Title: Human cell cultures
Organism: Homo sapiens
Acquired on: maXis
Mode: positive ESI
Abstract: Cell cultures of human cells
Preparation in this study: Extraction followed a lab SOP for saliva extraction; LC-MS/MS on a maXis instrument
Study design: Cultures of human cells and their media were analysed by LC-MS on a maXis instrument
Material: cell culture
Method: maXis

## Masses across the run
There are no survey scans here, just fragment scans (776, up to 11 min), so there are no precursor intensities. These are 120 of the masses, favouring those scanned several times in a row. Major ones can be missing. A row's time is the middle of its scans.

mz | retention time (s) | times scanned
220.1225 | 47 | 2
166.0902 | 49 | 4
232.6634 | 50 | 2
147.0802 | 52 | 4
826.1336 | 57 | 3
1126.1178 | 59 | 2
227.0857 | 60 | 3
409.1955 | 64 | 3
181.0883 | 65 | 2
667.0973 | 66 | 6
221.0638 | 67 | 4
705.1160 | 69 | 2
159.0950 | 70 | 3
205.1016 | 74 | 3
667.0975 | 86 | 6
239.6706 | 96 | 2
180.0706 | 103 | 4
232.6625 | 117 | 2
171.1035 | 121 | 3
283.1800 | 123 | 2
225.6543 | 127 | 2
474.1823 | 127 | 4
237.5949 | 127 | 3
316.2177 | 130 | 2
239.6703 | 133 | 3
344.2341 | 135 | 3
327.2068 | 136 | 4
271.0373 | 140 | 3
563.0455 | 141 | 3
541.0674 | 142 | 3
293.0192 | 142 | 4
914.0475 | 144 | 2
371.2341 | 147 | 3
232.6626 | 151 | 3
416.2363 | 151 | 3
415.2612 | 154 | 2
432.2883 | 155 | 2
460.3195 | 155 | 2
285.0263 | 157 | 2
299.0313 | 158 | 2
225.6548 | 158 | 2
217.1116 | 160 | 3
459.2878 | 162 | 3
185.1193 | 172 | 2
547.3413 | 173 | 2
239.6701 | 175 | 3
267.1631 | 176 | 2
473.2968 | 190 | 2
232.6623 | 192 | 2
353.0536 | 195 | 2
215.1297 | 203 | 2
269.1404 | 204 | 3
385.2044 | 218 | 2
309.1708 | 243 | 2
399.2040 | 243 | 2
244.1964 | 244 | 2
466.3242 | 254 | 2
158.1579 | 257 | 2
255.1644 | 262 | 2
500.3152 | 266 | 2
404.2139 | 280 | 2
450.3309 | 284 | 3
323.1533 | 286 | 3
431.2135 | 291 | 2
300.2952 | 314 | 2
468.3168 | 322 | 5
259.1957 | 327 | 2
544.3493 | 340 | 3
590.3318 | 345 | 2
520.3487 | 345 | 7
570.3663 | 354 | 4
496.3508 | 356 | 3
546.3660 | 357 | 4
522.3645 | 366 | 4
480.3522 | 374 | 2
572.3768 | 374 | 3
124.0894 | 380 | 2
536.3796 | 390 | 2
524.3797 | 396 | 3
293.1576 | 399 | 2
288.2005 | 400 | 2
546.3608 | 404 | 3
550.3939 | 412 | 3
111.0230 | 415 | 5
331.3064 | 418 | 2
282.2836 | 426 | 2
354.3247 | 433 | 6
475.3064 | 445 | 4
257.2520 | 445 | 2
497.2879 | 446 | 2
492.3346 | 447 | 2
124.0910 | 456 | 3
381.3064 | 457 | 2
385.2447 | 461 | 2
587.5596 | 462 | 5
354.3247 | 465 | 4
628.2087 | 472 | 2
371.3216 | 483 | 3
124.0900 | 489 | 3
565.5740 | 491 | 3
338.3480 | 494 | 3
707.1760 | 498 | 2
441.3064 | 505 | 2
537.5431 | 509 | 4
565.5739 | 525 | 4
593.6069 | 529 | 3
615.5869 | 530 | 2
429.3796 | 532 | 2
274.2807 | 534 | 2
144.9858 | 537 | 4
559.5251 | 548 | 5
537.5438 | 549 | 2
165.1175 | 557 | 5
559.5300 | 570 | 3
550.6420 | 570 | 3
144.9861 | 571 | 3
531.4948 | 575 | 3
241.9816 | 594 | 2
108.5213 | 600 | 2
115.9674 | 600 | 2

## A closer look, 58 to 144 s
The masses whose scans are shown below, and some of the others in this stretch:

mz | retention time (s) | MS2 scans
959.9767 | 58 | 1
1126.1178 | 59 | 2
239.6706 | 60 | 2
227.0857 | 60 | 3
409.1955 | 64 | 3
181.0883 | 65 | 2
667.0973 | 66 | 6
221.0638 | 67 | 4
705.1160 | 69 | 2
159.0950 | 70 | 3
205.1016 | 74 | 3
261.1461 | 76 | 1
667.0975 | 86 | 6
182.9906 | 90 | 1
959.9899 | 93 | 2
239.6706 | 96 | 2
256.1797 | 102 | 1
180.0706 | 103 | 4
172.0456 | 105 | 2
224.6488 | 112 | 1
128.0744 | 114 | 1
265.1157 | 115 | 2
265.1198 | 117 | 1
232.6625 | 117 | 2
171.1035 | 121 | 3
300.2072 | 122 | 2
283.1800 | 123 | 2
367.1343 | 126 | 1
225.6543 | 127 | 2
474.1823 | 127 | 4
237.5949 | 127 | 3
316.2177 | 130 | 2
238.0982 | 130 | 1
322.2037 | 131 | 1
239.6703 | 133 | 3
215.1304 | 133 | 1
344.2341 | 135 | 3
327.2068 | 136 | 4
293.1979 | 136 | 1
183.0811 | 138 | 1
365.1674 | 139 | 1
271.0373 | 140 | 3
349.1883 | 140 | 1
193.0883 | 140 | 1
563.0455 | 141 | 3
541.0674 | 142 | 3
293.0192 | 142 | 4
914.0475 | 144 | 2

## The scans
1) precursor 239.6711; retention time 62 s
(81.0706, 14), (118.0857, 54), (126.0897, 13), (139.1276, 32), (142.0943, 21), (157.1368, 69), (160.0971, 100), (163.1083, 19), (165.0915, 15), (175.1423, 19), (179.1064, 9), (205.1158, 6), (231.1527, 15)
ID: No confident formula. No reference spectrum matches.

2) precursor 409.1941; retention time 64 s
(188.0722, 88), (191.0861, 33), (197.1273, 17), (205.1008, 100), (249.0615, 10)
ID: Possibly a dimer of the ion at 205.1008. Tentative formulas, best first: C19H29N4O4S+ 0.09. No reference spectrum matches.

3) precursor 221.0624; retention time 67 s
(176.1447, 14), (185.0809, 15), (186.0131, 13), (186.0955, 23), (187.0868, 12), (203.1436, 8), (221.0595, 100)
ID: Ion formula C10H10ClN4+; adduct and structure open. A better scan would help confirm this.

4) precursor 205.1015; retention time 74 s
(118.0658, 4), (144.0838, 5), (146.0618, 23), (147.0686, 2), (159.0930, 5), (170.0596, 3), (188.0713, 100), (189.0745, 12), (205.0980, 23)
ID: Likely Tryptophan, NC(Cc1c[nH]c2ccccc12)C(=O)O (C11H12N2O2, [M+H]+). Estimated probability 0.78. Class: Indoles and derivatives.
Annotated peaks: m/z 146.0618 C9H8NO+ (loss of C2H5NO) | m/z 159.0930 C10H11N2+ tryptophan immonium | m/z 188.0713 C11H10NO2+ (loss of NH3) | m/z 205.0980 precursor
Structure candidates for C11H12N2O2 [M+H]+, most likely first: Tryptophan, NC(Cc1c[nH]c2ccccc12)C(=O)O (0.78) | not listed (0.22)

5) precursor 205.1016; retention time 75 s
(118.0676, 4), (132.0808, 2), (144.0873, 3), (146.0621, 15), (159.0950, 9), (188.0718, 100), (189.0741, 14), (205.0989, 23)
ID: Likely Tryptophan, NC(Cc1c[nH]c2ccccc12)C(=O)O (C11H12N2O2, [M+H]+). Estimated probability 0.78. Class: Indoles and derivatives.
Annotated peaks: m/z 146.0621 C9H8NO+ (loss of C2H5NO) | m/z 188.0718 C11H10NO2+ (loss of NH3) | m/z 205.0989 precursor
Structure candidates for C11H12N2O2 [M+H]+, most likely first: Tryptophan, NC(Cc1c[nH]c2ccccc12)C(=O)O (0.78) | not listed (0.22)

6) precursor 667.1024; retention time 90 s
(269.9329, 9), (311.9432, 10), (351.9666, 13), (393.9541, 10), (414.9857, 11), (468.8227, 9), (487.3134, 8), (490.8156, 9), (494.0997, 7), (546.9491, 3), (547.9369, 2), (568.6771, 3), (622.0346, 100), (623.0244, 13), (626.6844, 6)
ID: No confident formula. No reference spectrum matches.

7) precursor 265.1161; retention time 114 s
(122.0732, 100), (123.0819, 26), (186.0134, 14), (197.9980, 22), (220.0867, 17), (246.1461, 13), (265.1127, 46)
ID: Tentative composition C12H17N4OS+. A better scan would help confirm this. Estimated probability 0.80.
Annotated peaks: m/z 123.0819 C8H11O+ | m/z 265.1127 precursor

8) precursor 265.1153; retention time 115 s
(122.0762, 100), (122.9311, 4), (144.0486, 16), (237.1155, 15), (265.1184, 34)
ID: Tentative composition C12H17N4OS+. Estimated probability 0.81.
Annotated peaks: m/z 122.0762 C3H12N3S+ | m/z 144.0486 C6H10NOS+ | m/z 237.1155 C11H17N4S+ (loss of CO)

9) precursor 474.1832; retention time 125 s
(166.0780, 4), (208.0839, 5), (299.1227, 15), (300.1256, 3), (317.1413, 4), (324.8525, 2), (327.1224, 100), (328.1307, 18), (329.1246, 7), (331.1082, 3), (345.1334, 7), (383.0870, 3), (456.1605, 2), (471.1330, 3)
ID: [M+H]+ of C20H23N7O7; best candidate, uncertain: Folinic acid, Nc1nc(=O)c2c([nH]1)NCC(CNc1ccc(C(=O)NC(CCC(=O)O)C(=O)O)cc1)N2C=O. Estimated probability 0.55. Class: Carboxylic acids and derivatives.
Annotated peaks: m/z 299.1227 C13H19N2O6+ | m/z 345.1334 C15H17N6O4+
Structure candidates for C20H23N7O7 [M+H]+, most likely first: Folinic acid, Nc1nc(=O)c2c([nH]1)NCC(CNc1ccc(C(=O)NC(CCC(=O)O)C(=O)O)cc1)N2C=O (0.55) | CN1C(=O)c2nc(N)nc(=O)n2CC1CNc1ccc(C(=O)NC(CCC(=O)O)C(=O)O)cc1 (0.13) | Nc1nc(O)c2c(n1)NC(CNc1ccc(C(=O)NC(CCC(=O)O)C(=O)O)cc1)CN2C=O (0.07) | Nc1nc2c(c(=O)n1C=O)NC(CNc1ccc(C(=O)NC(CCC(=O)O)C(=O)O)cc1)CN2 (0.04) | 10-Formyltetrahydrofolate, Nc1nc2c(c(=O)[nH]1)NC(CN(C=O)c1ccc(C(=O)NC(CCC(=O)O)C(=O)O)cc1)CN2 (0.04) | not listed (0.17)

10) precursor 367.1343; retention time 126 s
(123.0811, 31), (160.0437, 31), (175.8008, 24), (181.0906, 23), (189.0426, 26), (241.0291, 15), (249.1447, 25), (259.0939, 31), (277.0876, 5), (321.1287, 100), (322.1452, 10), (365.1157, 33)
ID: Neutral losses: CH2O2 to 321.1287. Tentative formulas, best first: C17H23N2O5S+ 0.54. Top candidate: [M+H]+ of C17H22N2O5S. Assuming C17H23N2O5S+: assigned product ions: 321.1287 C16H21N2O3S+, 259.0939 C14H15N2OS+, 241.0291 C9H9N2O4S+, 181.0906 C7H17O3S+, 160.0437 C6H10NO2S+, 123.0811 C8H11O+. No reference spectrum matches.

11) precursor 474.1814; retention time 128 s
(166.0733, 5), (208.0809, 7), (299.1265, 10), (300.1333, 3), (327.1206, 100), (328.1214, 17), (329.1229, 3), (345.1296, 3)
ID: [M+H]+ of C20H23N7O7; best candidate, uncertain: Folinic acid, Nc1nc(=O)c2c([nH]1)NCC(CNc1ccc(C(=O)NC(CCC(=O)O)C(=O)O)cc1)N2C=O. Estimated probability 0.55. Class: Carboxylic acids and derivatives.
Structure candidates for C20H23N7O7 [M+H]+, most likely first: Folinic acid, Nc1nc(=O)c2c([nH]1)NCC(CNc1ccc(C(=O)NC(CCC(=O)O)C(=O)O)cc1)N2C=O (0.55) | CN1C(=O)c2nc(N)nc(=O)n2CC1CNc1ccc(C(=O)NC(CCC(=O)O)C(=O)O)cc1 (0.13) | Nc1nc(O)c2c(n1)NC(CNc1ccc(C(=O)NC(CCC(=O)O)C(=O)O)cc1)CN2C=O (0.07) | Nc1nc2c(c(=O)n1C=O)NC(CNc1ccc(C(=O)NC(CCC(=O)O)C(=O)O)cc1)CN2 (0.04) | 10-Formyltetrahydrofolate, Nc1nc2c(c(=O)[nH]1)NC(CN(C=O)c1ccc(C(=O)NC(CCC(=O)O)C(=O)O)cc1)CN2 (0.04) | not listed (0.17)

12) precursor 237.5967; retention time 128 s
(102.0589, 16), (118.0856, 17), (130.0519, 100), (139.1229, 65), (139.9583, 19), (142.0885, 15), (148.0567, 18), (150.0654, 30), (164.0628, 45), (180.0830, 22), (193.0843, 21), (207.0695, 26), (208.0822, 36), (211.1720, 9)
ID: No confident formula. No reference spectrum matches.

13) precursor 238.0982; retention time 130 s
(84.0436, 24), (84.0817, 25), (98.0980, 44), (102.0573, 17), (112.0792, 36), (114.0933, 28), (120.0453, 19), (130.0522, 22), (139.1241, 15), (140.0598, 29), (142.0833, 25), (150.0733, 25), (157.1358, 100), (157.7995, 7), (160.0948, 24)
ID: By mass alone: 157.1358 C8H17N2O+, 114.0933 C6H12NO+, 98.0980 C6H12N+, 84.0817 C5H10N+. No confident formula. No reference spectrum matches.

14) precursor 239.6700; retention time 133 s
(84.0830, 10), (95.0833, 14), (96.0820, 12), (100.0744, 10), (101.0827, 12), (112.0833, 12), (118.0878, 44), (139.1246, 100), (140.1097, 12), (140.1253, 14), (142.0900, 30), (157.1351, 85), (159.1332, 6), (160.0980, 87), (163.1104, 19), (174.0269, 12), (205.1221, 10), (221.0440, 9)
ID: No confident formula. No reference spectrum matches.

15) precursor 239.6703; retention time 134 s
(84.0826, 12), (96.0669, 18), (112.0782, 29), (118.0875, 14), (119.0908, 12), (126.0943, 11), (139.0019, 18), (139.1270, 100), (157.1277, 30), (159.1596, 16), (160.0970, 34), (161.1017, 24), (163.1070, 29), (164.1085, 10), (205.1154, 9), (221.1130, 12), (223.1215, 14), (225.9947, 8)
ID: No confident formula. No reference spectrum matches.

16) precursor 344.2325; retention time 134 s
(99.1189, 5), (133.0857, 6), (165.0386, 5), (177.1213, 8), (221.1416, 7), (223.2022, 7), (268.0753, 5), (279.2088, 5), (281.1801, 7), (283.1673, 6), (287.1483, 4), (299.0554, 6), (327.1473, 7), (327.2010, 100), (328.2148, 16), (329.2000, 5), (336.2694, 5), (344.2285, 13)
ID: [M+NH4]+ of C14H30O8: heptaethylene glycol, OCCOCCOCCOCCOCCOCCOCCO. Estimated probability 0.91. Class: Organooxygen compounds. A better scan would help confirm this.
Annotated peaks: m/z 99.1189 C7H15+ | m/z 133.0857 C6H13O3+ from *CCOCCOCCO | m/z 165.0386 C5H9O6+ | m/z 327.2010 C14H31O8+ (loss of NH3) | m/z 344.2285 precursor
Structure candidates for C14H30O8 [M+NH4]+, most likely first: heptaethylene glycol, OCCOCCOCCOCCOCCOCCOCCO (0.91) | not listed (0.09)

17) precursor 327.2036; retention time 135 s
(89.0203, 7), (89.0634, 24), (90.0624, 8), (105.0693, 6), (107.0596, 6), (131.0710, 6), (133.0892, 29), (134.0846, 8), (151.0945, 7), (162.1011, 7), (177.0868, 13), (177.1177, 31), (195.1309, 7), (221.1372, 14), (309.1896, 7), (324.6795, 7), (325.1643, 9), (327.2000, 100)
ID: Appears at about the same time as scan 16, and together they fit one molecule, C14H30O8, as [M+NH4]+ there and [M+H]+ here. The ion is then C14H31O8+.

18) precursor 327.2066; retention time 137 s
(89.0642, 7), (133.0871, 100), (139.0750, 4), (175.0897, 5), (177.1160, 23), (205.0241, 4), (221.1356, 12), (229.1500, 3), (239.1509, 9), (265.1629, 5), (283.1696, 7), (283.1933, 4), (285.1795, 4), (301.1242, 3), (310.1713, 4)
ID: Comes out with scan 16, and the two masses fit one molecule, C14H30O8, as [M+NH4]+ there and [M+H]+ here. [M+H]+ of C14H30O8; best candidate, uncertain: heptaethylene glycol, OCCOCCOCCOCCOCCOCCOCCO. Estimated probability 0.54. Class: Organooxygen compounds. A better scan would help confirm this.
Annotated peaks: m/z 133.0871 C6H13O3+ | m/z 139.0750 C8H11O2+ | m/z 239.1509 C10H23O6+ (loss of C4H8O2) | m/z 265.1629 C12H25O6+ (loss of C2H6O2)
Structure candidates for C14H30O8 [M+H]+, most likely first: heptaethylene glycol, OCCOCCOCCOCCOCCOCCOCCO (0.54) | not listed (0.46)

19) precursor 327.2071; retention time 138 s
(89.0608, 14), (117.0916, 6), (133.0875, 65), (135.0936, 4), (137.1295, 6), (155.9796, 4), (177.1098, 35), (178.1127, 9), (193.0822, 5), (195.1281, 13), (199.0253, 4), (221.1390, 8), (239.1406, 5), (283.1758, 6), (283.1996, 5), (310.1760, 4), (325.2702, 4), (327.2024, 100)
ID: Elutes with scan 16, and together they fit one molecule, C14H30O8, as [M+NH4]+ there and [M+H]+ here. [M+H]+ of C14H30O8; best candidate, uncertain: heptaethylene glycol, OCCOCCOCCOCCOCCOCCOCCO. A better scan would help confirm this. Estimated probability 0.51.
Annotated peaks: m/z 89.0608 C4H9O2+ | m/z 117.0916 C6H13O2+ | m/z 133.0875 C6H13O3+ | m/z 221.1390 C10H21O5+ | m/z 283.1758 C12H27O7+ (loss of C2H4O) | m/z 327.2024 precursor
Structure candidates for C14H30O8 [M+H]+, most likely first: heptaethylene glycol, OCCOCCOCCOCCOCCOCCOCCO (0.51) | not listed (0.49)

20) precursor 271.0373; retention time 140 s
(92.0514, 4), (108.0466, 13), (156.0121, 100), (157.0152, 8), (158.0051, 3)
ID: Likely sulfamethizole, Cc1nnc(NS(=O)(=O)c2ccc(N)cc2)s1 (C9H10N4O2S2, [M+H]+). Estimated probability 0.72.
Annotated peaks: m/z 156.0121 C6H6NO2S+ from *S(=O)(=O)c1ccc(N)cc1
Structure candidates for C9H10N4O2S2 [M+H]+, most likely first: sulfamethizole, Cc1nnc(NS(=O)(=O)c2ccc(N)cc2)s1 (0.72) | not listed (0.28)

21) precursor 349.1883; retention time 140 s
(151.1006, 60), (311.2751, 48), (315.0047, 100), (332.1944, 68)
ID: Appears at about the same time as scan 16, and the two masses fit one molecule, C14H30O8, as [M+NH4]+ there and [M+Na]+ here. So this ion is probably C14H30NaO8+.

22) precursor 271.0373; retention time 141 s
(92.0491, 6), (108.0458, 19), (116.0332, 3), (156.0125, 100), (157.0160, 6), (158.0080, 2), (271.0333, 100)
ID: Likely sulfamethizole, Cc1nnc(NS(=O)(=O)c2ccc(N)cc2)s1 (C9H10N4O2S2, [M+H]+). Estimated probability 0.72.
Annotated peaks: m/z 92.0491 C6H6N+ from *c1ccc(N)cc1 | m/z 108.0458 C6H6NO+ | m/z 156.0125 C6H6NO2S+ from *S(=O)(=O)c1ccc(N)cc1 | m/z 271.0333 precursor
Structure candidates for C9H10N4O2S2 [M+H]+, most likely first: sulfamethizole, Cc1nnc(NS(=O)(=O)c2ccc(N)cc2)s1 (0.72) | not listed (0.28)

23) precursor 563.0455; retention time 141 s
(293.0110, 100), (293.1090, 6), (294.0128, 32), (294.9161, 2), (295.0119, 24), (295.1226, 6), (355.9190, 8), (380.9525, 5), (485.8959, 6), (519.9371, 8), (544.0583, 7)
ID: Appears at about the same time as scan 20, and the two masses fit one molecule, C9H10N4O2S2, as [M+H]+ there and [2M+Na]+ here. Without that clue: Tentative formulas, best first: C18H21NaO17P+ 0.08. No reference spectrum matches.

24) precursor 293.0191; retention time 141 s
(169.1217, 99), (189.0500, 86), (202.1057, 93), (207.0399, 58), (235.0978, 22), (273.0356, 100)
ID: Comes out with scan 20, and together they fit one molecule, C9H10N4O2S2, as [M+H]+ there and [M+Na]+ here. So this ion is probably C9H10N4NaO2S2+.

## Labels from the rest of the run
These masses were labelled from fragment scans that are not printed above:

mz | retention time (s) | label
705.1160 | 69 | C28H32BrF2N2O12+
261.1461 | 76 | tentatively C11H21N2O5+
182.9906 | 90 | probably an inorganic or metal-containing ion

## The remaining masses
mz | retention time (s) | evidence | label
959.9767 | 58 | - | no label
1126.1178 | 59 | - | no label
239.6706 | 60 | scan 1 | no label
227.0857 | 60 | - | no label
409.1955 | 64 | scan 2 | no label
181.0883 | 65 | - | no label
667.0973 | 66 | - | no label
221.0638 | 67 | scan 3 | probably C10H10ClN4+
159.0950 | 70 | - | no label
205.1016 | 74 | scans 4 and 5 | likely Tryptophan, C11H12N2O2 [M+H]+
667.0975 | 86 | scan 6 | no label
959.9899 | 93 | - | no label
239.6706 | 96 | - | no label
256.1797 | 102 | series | probably an ethoxylated polymer, one of a series with steps of C2H4O
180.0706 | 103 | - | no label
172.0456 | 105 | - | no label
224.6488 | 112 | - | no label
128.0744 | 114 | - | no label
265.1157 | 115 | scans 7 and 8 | tentatively C12H17N4OS+
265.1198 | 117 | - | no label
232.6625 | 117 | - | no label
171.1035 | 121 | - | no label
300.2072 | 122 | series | probably an ethoxylated polymer, one of a series with steps of C2H4O
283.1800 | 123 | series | probably an ethoxylated polymer, one of a series with steps of C2H4O
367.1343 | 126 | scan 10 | no label
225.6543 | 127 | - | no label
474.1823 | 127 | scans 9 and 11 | tentatively Folinic acid, C20H23N7O7 [M+H]+
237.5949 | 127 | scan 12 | no label
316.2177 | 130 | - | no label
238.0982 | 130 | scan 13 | no label
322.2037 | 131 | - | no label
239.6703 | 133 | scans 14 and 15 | no label
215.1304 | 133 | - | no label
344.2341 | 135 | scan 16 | likely heptaethylene glycol, C14H30O8 [M+NH4]+, usually a lab contaminant
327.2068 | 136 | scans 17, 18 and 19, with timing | probably [M+H]+ of the molecule that gives 344.2341 (likely heptaethylene glycol), usually a lab contaminant
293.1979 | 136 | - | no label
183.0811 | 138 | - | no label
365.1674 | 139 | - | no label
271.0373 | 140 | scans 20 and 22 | likely sulfamethizole, C9H10N4O2S2 [M+H]+, often an added standard
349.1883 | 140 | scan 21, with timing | probably [M+Na]+ of the molecule that gives 344.2341 (likely heptaethylene glycol), usually a lab contaminant
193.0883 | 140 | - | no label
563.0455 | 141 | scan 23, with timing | probably [2M+Na]+ of the molecule that gives 271.0373 (likely sulfamethizole), often an added standard
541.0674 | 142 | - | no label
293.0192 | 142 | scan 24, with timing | probably [M+Na]+ of the molecule that gives 271.0373 (likely sulfamethizole), often an added standard
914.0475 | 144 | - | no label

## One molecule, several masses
- At 135 s, 3 masses probably come from one molecule, likely heptaethylene glycol (C14H30O8), usually a lab contaminant: 344.2341 [M+NH4]+, 327.2068 [M+H]+ and 349.1883 [M+Na]+.
- At 140 s, 3 masses probably come from one molecule, likely sulfamethizole (C9H10N4O2S2), often an added standard: 271.0373 [M+H]+, 293.0192 [M+Na]+ and 563.0455 [2M+Na]+.